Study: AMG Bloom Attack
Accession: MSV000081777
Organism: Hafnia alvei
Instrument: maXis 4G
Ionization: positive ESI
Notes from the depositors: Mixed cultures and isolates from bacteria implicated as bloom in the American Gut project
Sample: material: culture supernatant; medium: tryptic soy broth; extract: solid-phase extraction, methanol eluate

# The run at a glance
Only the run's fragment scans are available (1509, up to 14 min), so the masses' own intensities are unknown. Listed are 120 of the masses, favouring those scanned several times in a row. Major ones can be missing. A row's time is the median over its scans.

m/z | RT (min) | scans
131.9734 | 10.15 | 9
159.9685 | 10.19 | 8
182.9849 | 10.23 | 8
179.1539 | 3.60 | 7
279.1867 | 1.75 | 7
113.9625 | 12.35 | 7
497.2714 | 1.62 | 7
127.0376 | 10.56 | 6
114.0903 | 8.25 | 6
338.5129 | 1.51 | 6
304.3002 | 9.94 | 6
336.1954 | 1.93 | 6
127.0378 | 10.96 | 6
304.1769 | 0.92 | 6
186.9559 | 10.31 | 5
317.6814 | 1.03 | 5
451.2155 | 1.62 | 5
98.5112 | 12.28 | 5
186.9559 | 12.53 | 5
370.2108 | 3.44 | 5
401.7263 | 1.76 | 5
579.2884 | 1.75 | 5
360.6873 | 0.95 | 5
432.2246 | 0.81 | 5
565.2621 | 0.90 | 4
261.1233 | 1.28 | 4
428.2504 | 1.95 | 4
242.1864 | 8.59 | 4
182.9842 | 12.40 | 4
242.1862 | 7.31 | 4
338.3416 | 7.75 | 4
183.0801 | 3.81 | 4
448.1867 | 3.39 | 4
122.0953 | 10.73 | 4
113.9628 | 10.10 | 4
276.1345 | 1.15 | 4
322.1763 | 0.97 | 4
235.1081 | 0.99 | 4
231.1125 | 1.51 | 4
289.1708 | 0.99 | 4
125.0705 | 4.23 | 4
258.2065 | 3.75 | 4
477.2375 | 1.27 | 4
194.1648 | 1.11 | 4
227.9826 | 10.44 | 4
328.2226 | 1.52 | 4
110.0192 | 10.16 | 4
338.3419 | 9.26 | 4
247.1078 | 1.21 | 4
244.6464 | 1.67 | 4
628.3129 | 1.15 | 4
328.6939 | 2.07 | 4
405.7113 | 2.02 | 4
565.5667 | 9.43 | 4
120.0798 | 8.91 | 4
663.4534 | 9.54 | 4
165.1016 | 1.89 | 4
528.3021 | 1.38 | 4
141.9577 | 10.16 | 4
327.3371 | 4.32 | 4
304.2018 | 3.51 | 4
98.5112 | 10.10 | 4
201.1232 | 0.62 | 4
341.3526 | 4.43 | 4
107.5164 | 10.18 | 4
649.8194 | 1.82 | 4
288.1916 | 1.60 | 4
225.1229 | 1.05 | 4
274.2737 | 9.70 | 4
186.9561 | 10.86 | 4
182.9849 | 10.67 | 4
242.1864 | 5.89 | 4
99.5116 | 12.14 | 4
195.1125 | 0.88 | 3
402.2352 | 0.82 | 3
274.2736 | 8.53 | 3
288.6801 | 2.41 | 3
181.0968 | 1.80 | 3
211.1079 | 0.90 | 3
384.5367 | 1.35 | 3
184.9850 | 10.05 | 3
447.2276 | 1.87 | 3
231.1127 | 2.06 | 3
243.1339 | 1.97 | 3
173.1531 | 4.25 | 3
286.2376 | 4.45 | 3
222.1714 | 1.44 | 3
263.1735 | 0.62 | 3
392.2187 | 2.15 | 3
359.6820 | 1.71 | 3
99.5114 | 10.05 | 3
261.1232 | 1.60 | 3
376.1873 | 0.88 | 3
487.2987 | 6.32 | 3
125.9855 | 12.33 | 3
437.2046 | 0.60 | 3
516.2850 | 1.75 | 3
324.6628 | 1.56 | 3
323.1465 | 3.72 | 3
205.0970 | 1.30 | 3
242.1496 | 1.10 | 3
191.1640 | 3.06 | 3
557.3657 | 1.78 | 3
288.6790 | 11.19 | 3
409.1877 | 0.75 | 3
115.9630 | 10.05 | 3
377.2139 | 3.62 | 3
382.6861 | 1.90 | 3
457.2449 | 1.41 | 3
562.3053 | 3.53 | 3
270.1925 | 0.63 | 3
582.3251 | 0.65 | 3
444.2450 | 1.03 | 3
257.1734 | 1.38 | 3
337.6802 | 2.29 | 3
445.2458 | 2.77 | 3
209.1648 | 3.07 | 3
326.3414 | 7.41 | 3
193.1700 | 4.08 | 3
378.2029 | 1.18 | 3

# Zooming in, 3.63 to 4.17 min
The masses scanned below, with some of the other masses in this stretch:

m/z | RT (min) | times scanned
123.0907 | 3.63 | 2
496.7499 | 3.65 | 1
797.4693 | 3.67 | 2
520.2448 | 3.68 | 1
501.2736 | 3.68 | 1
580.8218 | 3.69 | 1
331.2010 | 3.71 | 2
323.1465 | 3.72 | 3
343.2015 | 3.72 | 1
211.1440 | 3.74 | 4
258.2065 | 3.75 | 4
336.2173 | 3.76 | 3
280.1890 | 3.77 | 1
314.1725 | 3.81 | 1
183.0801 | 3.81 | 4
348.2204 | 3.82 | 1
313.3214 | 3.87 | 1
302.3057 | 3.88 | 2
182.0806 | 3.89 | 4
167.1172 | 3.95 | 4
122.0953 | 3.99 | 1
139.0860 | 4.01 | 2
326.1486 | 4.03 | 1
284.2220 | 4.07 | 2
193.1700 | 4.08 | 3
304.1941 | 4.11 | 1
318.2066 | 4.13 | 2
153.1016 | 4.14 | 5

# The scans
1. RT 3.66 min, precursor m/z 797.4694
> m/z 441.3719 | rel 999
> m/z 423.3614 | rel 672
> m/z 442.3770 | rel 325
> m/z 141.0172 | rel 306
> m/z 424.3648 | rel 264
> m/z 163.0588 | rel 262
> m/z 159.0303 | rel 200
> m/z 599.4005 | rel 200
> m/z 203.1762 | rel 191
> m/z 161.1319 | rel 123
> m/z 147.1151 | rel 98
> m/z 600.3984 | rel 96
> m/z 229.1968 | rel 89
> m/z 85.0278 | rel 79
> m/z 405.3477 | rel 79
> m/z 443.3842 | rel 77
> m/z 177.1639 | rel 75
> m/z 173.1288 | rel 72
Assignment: [M+H]+ of C42H68O14; a weak lead is Soyasaponin III, CC1(C)CC(O)C2(C)CCC3(C)C(=CCC4C5(C)CCC(OC6OC(C(=O)O)C(O)C(O)C6OC6OC(CO)C(O)C(O)C6O)C(C)(CO)C5CCC43C)C2C1 or something close to it.
Peak assignments: m/z 85.0278 C4H5O2+; m/z 141.0172 C6H5O4+; m/z 147.1151 C11H15+; m/z 161.1319 C12H17+; m/z 163.0588 C6H11O5+; m/z 177.1639 C13H21+; m/z 203.1762 C15H23+; m/z 405.3477 C30H45+; m/z 423.3614 C30H47O+; m/z 441.3719 C30H49O2+; m/z 443.3842 C30H51O2+
Structure candidates for C42H68O14 [M+H]+, most likely first: Soyasaponin III, CC1(C)CC(O)C2(C)CCC3(C)C(=CCC4C5(C)CCC(OC6OC(C(=O)O)C(O)C(O)C6OC6OC(CO)C(O)C(O)C6O)C(C)(CO)C5CCC43C)C2C1, p=38%; CC1(C)CC2C3=CCC4C5(C)CCC(OC6OC(C(=O)O)C(O)C(O)C6OC6OC(CO)C(O)C(O)C6O)C(C)(CO)C5CCC4(C)C3(C)CCC2(C)CC1O, p=13%; something else, p=49%

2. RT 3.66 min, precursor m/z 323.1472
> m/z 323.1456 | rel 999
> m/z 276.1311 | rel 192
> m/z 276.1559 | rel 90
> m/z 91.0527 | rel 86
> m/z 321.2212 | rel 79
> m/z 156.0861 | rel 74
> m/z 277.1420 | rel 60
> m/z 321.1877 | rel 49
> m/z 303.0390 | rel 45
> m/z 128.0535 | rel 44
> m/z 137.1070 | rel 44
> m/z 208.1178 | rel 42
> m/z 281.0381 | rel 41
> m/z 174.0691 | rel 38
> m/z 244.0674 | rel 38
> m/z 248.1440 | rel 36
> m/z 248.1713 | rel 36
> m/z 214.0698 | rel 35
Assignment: Neutral losses: CH2O2 to 277.1420. Low-mass fragments fit 137.1070 C8H13N2+.

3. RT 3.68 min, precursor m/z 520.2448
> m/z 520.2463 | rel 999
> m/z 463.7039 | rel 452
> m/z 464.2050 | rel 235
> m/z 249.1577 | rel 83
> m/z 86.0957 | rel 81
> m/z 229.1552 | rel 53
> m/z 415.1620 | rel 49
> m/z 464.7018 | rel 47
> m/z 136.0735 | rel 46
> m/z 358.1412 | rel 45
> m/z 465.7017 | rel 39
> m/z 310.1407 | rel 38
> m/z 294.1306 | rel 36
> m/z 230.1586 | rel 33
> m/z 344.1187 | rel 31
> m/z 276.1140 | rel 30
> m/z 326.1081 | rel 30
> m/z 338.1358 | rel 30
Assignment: Low-mass fragments fit 86.0957 C5H12N+. Often a marker: 86.0957 (leucine or isoleucine immonium); isomers are possible.

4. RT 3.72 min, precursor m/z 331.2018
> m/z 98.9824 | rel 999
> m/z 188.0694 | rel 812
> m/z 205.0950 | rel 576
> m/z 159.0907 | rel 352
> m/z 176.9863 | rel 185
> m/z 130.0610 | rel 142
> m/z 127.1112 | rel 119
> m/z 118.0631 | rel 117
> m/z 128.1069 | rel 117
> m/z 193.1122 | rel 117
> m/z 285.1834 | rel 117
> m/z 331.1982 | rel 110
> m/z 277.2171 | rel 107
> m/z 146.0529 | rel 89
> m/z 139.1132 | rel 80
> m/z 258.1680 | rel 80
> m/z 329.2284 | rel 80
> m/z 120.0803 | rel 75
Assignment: Tentative composition C19H27N2O3+. Likely class: Carboxylic acids and derivatives.
Peak assignments: m/z 118.0631 C8H8N+; m/z 120.0803 C8H10N+; m/z 127.1112 C8H15O+; m/z 128.1069 C7H14NO+; m/z 159.0907 C10H11N2+; m/z 188.0694 C11H10NO2+; m/z 205.0950 C11H13N2O2+; m/z 331.1982 C19H27N2O3+ (precursor)

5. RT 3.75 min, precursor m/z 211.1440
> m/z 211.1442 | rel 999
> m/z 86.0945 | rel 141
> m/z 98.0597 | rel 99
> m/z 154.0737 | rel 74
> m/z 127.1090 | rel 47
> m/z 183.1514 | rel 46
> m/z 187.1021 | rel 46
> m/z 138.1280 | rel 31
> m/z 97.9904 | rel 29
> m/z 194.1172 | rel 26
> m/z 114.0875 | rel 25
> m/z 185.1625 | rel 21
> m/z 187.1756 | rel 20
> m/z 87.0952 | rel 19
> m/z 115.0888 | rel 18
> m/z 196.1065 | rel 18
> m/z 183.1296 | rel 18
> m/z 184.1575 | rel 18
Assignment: [M+H]+ of C11H18N2O2; a weak lead is Cyclo(proline-leucine), CC(C)CC1NC(=O)C2CCCN2C1=O or something close to it.

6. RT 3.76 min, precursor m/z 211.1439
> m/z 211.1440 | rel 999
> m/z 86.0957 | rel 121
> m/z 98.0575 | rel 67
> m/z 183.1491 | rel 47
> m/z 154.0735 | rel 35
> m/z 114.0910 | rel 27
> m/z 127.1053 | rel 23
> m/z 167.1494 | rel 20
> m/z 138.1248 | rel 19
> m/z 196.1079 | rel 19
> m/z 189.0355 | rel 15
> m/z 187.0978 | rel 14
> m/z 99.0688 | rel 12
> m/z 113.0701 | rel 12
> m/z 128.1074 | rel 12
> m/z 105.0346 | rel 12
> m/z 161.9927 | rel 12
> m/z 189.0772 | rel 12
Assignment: [M+H]+ of C11H18N2O2; a weak lead is Cyclo(proline-leucine), CC(C)CC1NC(=O)C2CCCN2C1=O or something close to it. Likely class: Carboxylic acids and derivatives.
Peak assignments: m/z 86.0957 C5H12N+; m/z 105.0346 C7H5O+; m/z 113.0701 C5H9N2O+ loss of C6H10O; m/z 114.0910 C6H12NO+ loss of C5H7NO; m/z 128.1074 C7H14NO+ loss of C4H5NO; m/z 183.1491 C10H19N2O+ loss of CO; m/z 211.1440 C11H19N2O2+ (precursor)

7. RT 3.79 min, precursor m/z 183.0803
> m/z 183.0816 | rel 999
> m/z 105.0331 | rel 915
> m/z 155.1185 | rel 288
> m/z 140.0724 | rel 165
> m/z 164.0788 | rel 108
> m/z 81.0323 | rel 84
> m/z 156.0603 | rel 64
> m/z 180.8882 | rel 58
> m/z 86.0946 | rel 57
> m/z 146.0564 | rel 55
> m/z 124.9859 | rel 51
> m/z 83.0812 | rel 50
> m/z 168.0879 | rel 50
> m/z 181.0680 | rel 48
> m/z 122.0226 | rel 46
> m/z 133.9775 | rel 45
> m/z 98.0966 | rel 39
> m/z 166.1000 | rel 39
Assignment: Neutral losses: HNCO to 140.0724, C6H6 to 105.0331.

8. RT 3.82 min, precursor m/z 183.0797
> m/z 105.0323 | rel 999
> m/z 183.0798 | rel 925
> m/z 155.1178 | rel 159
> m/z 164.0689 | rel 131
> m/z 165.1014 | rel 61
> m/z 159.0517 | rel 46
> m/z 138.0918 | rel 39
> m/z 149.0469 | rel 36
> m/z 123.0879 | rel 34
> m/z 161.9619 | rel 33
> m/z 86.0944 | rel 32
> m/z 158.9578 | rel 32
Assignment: Tentatively Benzophenone, O=C(c1ccccc1)c1ccccc1 (C13H10O, [M+H]+).
Peak assignments: m/z 105.0323 C7H5O+ loss of C6H6; m/z 183.0798 C13H11O+ (precursor)
Structure candidates for C13H10O [M+H]+, most likely first: Benzophenone, O=C(c1ccccc1)c1ccccc1, p=58%; something else, p=42%

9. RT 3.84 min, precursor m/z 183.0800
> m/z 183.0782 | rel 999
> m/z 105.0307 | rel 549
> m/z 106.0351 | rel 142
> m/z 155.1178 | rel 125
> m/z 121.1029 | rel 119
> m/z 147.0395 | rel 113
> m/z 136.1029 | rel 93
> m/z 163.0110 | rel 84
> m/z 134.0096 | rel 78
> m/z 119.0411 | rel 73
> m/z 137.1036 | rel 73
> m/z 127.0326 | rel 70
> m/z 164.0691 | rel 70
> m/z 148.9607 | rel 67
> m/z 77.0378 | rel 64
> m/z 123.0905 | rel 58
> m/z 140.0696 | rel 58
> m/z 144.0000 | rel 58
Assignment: Tentative composition C13H11O+.

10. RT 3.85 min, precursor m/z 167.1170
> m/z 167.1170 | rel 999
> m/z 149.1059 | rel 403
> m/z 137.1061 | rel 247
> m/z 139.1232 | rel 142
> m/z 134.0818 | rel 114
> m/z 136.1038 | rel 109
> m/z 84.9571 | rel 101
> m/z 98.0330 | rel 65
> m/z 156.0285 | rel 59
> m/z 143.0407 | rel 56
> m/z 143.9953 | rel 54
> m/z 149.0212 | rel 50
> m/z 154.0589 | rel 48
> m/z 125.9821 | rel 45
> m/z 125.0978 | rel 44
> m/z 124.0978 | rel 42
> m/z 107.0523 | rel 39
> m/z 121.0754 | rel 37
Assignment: Tentative composition C9H15N2O+.
Peak assignments: m/z 121.0754 C7H9N2+ loss of C2H6O; m/z 137.1061 C8H13N2+ loss of CH2O; m/z 139.1232 C8H15N2+ loss of CO; m/z 149.1059 C9H13N2+ loss of H2O; m/z 167.1170 C9H15N2O+ (precursor)

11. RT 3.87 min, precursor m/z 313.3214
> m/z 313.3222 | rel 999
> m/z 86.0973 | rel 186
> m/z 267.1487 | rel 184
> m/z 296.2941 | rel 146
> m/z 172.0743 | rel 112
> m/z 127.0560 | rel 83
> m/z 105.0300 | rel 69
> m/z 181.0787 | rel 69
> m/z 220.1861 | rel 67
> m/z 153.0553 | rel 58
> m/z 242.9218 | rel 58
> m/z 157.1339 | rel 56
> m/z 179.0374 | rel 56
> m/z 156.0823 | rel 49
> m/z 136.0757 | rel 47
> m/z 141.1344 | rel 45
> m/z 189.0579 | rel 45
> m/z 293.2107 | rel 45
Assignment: Neutral losses: NH3 to 296.2941. Low-mass fragments fit 157.1339 C8H17N2O+, 86.0973 C5H12N+. Often a marker: 86.0973 (leucine or isoleucine immonium); isomers are possible.

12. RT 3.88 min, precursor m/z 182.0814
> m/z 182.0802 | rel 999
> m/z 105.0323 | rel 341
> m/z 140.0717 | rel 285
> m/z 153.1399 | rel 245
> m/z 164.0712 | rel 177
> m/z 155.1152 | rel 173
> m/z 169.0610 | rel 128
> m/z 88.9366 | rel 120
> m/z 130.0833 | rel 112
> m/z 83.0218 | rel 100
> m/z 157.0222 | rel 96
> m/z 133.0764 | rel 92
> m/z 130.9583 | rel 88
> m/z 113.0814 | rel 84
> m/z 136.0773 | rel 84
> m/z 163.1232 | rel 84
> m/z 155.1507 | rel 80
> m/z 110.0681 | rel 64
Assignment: Tentative composition C9H12NO3+.

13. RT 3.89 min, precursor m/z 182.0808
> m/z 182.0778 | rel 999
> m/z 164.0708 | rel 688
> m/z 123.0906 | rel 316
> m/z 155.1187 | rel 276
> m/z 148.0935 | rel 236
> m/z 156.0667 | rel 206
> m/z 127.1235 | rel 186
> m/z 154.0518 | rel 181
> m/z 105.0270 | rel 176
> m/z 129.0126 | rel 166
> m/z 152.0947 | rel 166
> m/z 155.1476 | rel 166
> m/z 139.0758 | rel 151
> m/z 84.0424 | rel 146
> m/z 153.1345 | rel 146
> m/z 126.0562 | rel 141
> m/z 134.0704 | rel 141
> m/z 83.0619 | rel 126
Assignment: Neutral losses: H2S to 148.0935.

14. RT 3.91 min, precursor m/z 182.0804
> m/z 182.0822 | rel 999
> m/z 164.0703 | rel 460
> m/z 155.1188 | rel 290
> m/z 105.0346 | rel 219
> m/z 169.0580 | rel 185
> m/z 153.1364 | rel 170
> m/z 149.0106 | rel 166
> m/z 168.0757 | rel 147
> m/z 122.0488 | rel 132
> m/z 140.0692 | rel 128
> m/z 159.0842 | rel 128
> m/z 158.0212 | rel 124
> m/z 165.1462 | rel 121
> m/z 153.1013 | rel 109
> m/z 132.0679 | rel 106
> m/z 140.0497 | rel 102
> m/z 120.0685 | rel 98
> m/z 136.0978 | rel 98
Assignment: Tentative composition C9H12NO3+. This scan alone may not settle the call.

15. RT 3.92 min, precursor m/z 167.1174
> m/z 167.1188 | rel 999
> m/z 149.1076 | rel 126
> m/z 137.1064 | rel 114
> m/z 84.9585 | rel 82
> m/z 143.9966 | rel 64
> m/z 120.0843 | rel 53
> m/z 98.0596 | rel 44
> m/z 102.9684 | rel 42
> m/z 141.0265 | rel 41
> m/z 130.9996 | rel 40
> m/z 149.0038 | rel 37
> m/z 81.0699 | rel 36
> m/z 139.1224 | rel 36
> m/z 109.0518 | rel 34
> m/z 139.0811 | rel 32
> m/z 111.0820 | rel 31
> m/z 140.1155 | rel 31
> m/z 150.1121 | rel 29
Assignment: Tentative composition C9H15N2O+.

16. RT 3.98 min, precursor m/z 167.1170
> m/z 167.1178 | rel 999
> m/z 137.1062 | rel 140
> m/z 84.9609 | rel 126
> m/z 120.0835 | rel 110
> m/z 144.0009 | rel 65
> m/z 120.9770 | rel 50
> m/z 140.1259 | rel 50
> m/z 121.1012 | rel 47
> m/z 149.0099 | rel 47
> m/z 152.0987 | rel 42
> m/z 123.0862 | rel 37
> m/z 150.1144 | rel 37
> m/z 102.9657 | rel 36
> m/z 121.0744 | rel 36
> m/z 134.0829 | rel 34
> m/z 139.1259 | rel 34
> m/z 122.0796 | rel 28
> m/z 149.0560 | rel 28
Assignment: Tentative composition C9H15N2O+. This scan alone may not settle the call.

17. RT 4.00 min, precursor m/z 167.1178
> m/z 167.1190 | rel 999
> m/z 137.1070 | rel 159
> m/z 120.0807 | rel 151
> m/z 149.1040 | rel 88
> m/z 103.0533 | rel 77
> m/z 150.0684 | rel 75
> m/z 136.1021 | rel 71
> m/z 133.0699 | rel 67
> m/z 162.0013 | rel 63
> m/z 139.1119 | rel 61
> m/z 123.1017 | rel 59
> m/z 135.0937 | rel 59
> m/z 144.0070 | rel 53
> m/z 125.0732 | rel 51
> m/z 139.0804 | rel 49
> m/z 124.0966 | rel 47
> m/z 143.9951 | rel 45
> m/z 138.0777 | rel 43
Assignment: Neutral losses: CH2O to 137.1070. Low-mass fragments fit 137.1070 C8H13N2+, 120.0807 C8H10N+. Often a marker: 120.0807 (phenylalanine immonium); isomers are possible.

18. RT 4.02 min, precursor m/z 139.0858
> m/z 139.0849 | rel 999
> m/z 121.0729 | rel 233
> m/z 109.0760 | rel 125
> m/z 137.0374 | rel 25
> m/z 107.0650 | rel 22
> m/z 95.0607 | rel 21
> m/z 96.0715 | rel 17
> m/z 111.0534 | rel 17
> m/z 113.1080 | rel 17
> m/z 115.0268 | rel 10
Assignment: The ion is C7H11N2O+. This scan alone may not settle the call.

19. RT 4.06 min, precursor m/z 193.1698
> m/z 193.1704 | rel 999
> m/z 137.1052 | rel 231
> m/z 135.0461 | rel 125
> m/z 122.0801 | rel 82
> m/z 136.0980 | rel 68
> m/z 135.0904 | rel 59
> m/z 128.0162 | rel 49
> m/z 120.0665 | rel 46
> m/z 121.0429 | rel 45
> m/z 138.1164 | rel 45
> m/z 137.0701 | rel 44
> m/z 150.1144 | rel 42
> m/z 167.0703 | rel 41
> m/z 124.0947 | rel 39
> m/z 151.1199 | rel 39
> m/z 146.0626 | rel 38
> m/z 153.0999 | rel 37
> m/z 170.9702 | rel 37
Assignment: Ion C12H21N2+, likely [M+H]+ of C12H20N2; structure open.

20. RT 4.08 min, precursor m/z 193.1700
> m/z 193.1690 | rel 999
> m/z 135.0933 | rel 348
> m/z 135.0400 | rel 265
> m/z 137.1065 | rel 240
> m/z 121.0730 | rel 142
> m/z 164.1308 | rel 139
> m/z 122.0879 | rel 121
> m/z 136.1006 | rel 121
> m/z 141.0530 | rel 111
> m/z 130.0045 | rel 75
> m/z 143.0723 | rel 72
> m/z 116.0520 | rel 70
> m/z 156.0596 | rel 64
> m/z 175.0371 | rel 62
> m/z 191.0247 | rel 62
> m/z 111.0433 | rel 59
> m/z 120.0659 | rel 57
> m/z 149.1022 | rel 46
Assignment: Ion C12H21N2+, likely [M+H]+ of C12H20N2; structure open.

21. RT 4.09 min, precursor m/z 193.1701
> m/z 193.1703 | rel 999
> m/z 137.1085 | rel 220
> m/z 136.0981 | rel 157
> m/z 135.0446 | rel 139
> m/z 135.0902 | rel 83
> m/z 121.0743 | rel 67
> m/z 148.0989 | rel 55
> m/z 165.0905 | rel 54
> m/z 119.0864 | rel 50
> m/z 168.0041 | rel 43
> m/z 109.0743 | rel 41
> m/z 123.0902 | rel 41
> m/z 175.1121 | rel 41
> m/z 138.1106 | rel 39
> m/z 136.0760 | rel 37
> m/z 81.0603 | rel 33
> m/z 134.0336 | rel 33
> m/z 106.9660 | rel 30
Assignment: Tentative composition C12H21N2+. This scan alone may not settle the call.

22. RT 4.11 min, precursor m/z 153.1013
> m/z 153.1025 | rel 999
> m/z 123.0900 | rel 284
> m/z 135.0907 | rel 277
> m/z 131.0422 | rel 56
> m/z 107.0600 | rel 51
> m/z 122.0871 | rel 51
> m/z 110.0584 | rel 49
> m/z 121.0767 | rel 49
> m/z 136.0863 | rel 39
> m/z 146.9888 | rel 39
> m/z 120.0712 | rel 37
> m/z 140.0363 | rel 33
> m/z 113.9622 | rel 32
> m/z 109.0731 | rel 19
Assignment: Ion C8H13N2O+, likely [M+H]+ of C8H12N2O; structure open.
Peak assignments: m/z 107.0600 C6H7N2+ loss of C2H6O; m/z 110.0584 C6H8NO+ loss of C2H5N; m/z 121.0767 C7H9N2+ loss of CH4O; m/z 123.0900 C7H11N2+ loss of CH2O; m/z 135.0907 C8H11N2+ loss of H2O; m/z 153.1025 C8H13N2O+ (precursor)

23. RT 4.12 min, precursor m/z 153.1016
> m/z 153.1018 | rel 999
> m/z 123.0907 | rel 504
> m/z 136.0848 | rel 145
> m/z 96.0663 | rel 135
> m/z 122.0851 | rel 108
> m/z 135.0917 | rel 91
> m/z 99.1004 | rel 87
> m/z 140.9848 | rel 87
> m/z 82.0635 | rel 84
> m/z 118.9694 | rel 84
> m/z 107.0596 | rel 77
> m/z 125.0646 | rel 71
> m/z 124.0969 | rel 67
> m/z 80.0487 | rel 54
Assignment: Ion C8H13N2O+, likely [M+H]+ of C8H12N2O; structure open.
Peak assignments: m/z 80.0487 C5H6N+ loss of C3H7NO; m/z 82.0635 C5H8N+ loss of C3H5NO; m/z 107.0596 C6H7N2+ loss of C2H6O; m/z 123.0907 C7H11N2+ loss of CH2O; m/z 135.0917 C8H11N2+ loss of H2O; m/z 153.1018 C8H13N2O+ (precursor)
Structure candidates for C8H12N2O [M+H]+, most likely first: Cc1cnc(CCO)c(C)n1 (in silico), p=7%; CCc1cnc(CCO)cn1 (in silico), p=6%; CCc1cncc(CCO)n1 (in silico), p=3%; something else, p=84%

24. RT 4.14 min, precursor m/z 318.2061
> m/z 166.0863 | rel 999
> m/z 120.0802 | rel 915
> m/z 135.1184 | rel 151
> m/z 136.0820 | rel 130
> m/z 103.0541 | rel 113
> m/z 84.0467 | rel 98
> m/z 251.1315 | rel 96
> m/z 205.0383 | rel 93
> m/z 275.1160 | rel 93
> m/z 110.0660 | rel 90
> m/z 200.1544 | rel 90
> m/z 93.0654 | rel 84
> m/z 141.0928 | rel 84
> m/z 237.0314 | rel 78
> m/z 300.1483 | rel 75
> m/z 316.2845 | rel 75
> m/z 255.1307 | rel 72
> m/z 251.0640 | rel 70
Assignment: The ion is C19H28NO3+. Likely class: Carboxylic acids and derivatives. This scan alone may not settle the call.
Peak assignments: m/z 103.0541 C8H7+; m/z 120.0802 C8H10N+; m/z 166.0863 C9H12NO2+

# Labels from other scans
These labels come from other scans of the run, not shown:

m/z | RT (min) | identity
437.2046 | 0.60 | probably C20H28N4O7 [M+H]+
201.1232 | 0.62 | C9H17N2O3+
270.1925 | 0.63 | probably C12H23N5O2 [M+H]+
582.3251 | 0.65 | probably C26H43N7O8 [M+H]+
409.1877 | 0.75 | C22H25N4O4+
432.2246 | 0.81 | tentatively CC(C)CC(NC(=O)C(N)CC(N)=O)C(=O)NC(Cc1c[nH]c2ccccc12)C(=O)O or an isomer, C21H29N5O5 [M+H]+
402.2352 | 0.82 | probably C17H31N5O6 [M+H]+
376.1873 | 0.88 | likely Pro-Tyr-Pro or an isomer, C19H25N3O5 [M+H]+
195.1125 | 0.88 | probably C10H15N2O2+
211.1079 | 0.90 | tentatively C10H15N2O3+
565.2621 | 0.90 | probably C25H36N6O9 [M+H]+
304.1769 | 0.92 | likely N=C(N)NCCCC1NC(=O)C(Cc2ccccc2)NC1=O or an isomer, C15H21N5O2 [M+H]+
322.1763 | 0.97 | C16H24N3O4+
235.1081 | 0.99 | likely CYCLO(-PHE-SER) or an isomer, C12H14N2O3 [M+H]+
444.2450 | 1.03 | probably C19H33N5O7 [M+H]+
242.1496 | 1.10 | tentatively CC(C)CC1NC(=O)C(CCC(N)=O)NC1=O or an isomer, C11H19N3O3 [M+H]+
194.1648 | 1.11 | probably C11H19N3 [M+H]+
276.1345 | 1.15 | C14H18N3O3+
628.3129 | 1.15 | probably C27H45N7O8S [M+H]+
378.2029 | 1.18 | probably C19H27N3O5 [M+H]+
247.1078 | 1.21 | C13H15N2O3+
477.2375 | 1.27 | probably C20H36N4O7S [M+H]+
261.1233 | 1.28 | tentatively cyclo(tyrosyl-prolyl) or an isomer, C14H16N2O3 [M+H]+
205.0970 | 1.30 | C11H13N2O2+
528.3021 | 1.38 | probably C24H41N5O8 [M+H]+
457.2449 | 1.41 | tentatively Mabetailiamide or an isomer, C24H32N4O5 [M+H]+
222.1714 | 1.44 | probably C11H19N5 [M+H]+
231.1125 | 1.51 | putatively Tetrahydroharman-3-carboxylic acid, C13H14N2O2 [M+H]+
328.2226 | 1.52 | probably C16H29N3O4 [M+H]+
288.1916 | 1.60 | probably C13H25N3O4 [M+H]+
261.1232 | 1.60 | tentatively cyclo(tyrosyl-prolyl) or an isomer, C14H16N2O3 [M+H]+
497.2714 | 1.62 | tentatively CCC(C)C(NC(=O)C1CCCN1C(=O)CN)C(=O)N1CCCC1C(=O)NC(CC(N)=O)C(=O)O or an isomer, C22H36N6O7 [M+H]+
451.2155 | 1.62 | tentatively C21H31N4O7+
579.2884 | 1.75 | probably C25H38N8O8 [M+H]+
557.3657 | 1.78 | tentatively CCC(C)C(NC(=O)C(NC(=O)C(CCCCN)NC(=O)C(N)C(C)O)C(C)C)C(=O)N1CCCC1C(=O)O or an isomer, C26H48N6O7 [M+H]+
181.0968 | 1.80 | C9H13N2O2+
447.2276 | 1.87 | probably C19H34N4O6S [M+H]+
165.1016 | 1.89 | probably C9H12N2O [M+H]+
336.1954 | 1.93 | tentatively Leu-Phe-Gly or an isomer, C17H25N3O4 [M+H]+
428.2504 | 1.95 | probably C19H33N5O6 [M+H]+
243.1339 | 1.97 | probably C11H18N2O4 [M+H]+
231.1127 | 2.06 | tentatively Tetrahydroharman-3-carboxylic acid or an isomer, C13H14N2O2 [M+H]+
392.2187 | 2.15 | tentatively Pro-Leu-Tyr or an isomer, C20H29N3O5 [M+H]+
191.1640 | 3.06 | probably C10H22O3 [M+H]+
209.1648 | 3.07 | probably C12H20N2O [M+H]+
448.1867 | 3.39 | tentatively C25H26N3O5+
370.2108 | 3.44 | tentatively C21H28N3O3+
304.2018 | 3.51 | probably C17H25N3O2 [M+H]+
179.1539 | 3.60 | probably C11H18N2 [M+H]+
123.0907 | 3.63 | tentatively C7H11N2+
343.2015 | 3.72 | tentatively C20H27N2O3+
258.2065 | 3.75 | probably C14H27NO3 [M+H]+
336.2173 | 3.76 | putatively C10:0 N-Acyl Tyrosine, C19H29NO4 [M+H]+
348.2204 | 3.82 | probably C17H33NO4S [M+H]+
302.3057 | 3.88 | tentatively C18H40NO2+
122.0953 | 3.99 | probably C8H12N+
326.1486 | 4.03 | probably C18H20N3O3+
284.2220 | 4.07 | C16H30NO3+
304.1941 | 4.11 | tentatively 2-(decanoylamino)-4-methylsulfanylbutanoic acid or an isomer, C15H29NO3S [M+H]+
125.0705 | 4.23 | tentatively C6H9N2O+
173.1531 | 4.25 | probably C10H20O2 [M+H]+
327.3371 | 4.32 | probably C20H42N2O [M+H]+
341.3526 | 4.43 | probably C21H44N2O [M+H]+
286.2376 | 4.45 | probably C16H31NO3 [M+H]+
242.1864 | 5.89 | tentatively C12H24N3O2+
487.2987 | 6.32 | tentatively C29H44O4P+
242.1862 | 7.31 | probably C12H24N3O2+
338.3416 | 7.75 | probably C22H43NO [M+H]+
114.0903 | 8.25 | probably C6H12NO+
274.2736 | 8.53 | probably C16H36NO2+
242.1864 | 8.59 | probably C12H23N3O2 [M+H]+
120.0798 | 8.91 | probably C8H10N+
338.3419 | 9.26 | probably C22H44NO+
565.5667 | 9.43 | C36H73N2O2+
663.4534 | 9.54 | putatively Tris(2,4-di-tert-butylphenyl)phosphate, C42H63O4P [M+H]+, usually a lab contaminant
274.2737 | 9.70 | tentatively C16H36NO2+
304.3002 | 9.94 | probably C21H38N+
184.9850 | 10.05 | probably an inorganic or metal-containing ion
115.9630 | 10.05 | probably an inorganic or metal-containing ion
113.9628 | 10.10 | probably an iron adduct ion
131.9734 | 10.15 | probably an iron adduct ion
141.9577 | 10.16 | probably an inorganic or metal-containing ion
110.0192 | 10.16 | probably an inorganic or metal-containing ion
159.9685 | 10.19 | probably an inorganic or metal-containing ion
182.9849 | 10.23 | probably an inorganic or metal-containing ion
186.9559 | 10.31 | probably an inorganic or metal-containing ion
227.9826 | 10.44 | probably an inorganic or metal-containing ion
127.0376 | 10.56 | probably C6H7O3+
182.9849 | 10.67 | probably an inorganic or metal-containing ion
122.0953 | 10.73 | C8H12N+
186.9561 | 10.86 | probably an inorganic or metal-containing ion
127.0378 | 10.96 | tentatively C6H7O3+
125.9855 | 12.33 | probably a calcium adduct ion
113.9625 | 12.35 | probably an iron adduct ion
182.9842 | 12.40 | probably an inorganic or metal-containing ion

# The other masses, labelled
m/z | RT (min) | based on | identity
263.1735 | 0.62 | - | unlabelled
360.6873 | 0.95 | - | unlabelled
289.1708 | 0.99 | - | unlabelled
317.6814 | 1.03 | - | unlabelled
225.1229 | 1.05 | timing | probably [M+H-NH3]+ of the molecule that gives 242.1496 (tentatively CC(C)CC1NC(=O)C(CCC(N)=O)NC1=O or an isomer)
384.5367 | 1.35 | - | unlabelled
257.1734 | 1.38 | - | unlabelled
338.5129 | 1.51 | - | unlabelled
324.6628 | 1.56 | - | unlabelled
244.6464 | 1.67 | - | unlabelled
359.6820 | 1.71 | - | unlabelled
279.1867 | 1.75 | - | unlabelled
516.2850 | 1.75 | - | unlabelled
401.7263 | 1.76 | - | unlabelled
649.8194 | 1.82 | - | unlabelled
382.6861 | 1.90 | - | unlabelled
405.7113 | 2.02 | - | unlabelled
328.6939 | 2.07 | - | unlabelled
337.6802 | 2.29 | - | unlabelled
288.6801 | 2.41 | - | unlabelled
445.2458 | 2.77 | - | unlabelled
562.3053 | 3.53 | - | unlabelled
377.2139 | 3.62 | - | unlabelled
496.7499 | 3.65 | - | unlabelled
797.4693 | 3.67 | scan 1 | tentatively Soyasaponin III or an isomer, C42H68O14 [M+H]+
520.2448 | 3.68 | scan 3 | unlabelled
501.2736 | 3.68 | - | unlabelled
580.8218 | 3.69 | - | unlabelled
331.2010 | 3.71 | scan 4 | tentatively C19H27N2O3+
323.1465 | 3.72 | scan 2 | unlabelled
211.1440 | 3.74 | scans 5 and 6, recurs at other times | tentatively Cyclo(proline-leucine) or an isomer, C11H18N2O2 [M+H]+ (perhaps background, or a peak's tail)
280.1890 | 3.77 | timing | probably [M+Na]+ of the molecule that gives 258.2065 (C14H27NO3)
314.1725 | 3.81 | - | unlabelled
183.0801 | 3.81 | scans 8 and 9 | tentatively Benzophenone, C13H10O [M+H]+, usually a lab contaminant
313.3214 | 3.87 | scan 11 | unlabelled
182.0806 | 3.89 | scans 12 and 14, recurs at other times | tentatively C9H12NO3+ (perhaps background, or a peak's tail)
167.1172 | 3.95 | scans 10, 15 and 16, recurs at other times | tentatively C9H15N2O+ (perhaps background, or a peak's tail)
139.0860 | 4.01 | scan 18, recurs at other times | probably C7H11N2O+ (perhaps background, or a peak's tail)
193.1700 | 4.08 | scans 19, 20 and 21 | probably C12H20N2 [M+H]+
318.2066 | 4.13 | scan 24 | probably C19H28NO3+
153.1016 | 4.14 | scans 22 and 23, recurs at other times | probably C8H12N2O [M+H]+ (perhaps background, or a peak's tail)
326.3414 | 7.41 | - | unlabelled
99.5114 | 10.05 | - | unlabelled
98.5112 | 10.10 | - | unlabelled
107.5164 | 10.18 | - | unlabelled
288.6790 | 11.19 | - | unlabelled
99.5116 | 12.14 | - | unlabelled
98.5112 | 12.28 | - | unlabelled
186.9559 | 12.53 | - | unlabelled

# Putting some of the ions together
- At 1.10 min, 2 masses probably come from one molecule, tentatively CC(C)CC1NC(=O)C(CCC(N)=O)NC1=O or an isomer (C11H19N3O3): 242.1496 [M+H]+ and 225.1229 [M+H-NH3]+.
- At 3.75 min, 2 masses probably come from one molecule, C14H27NO3: 258.2065 [M+H]+ and 280.1890 [M+Na]+.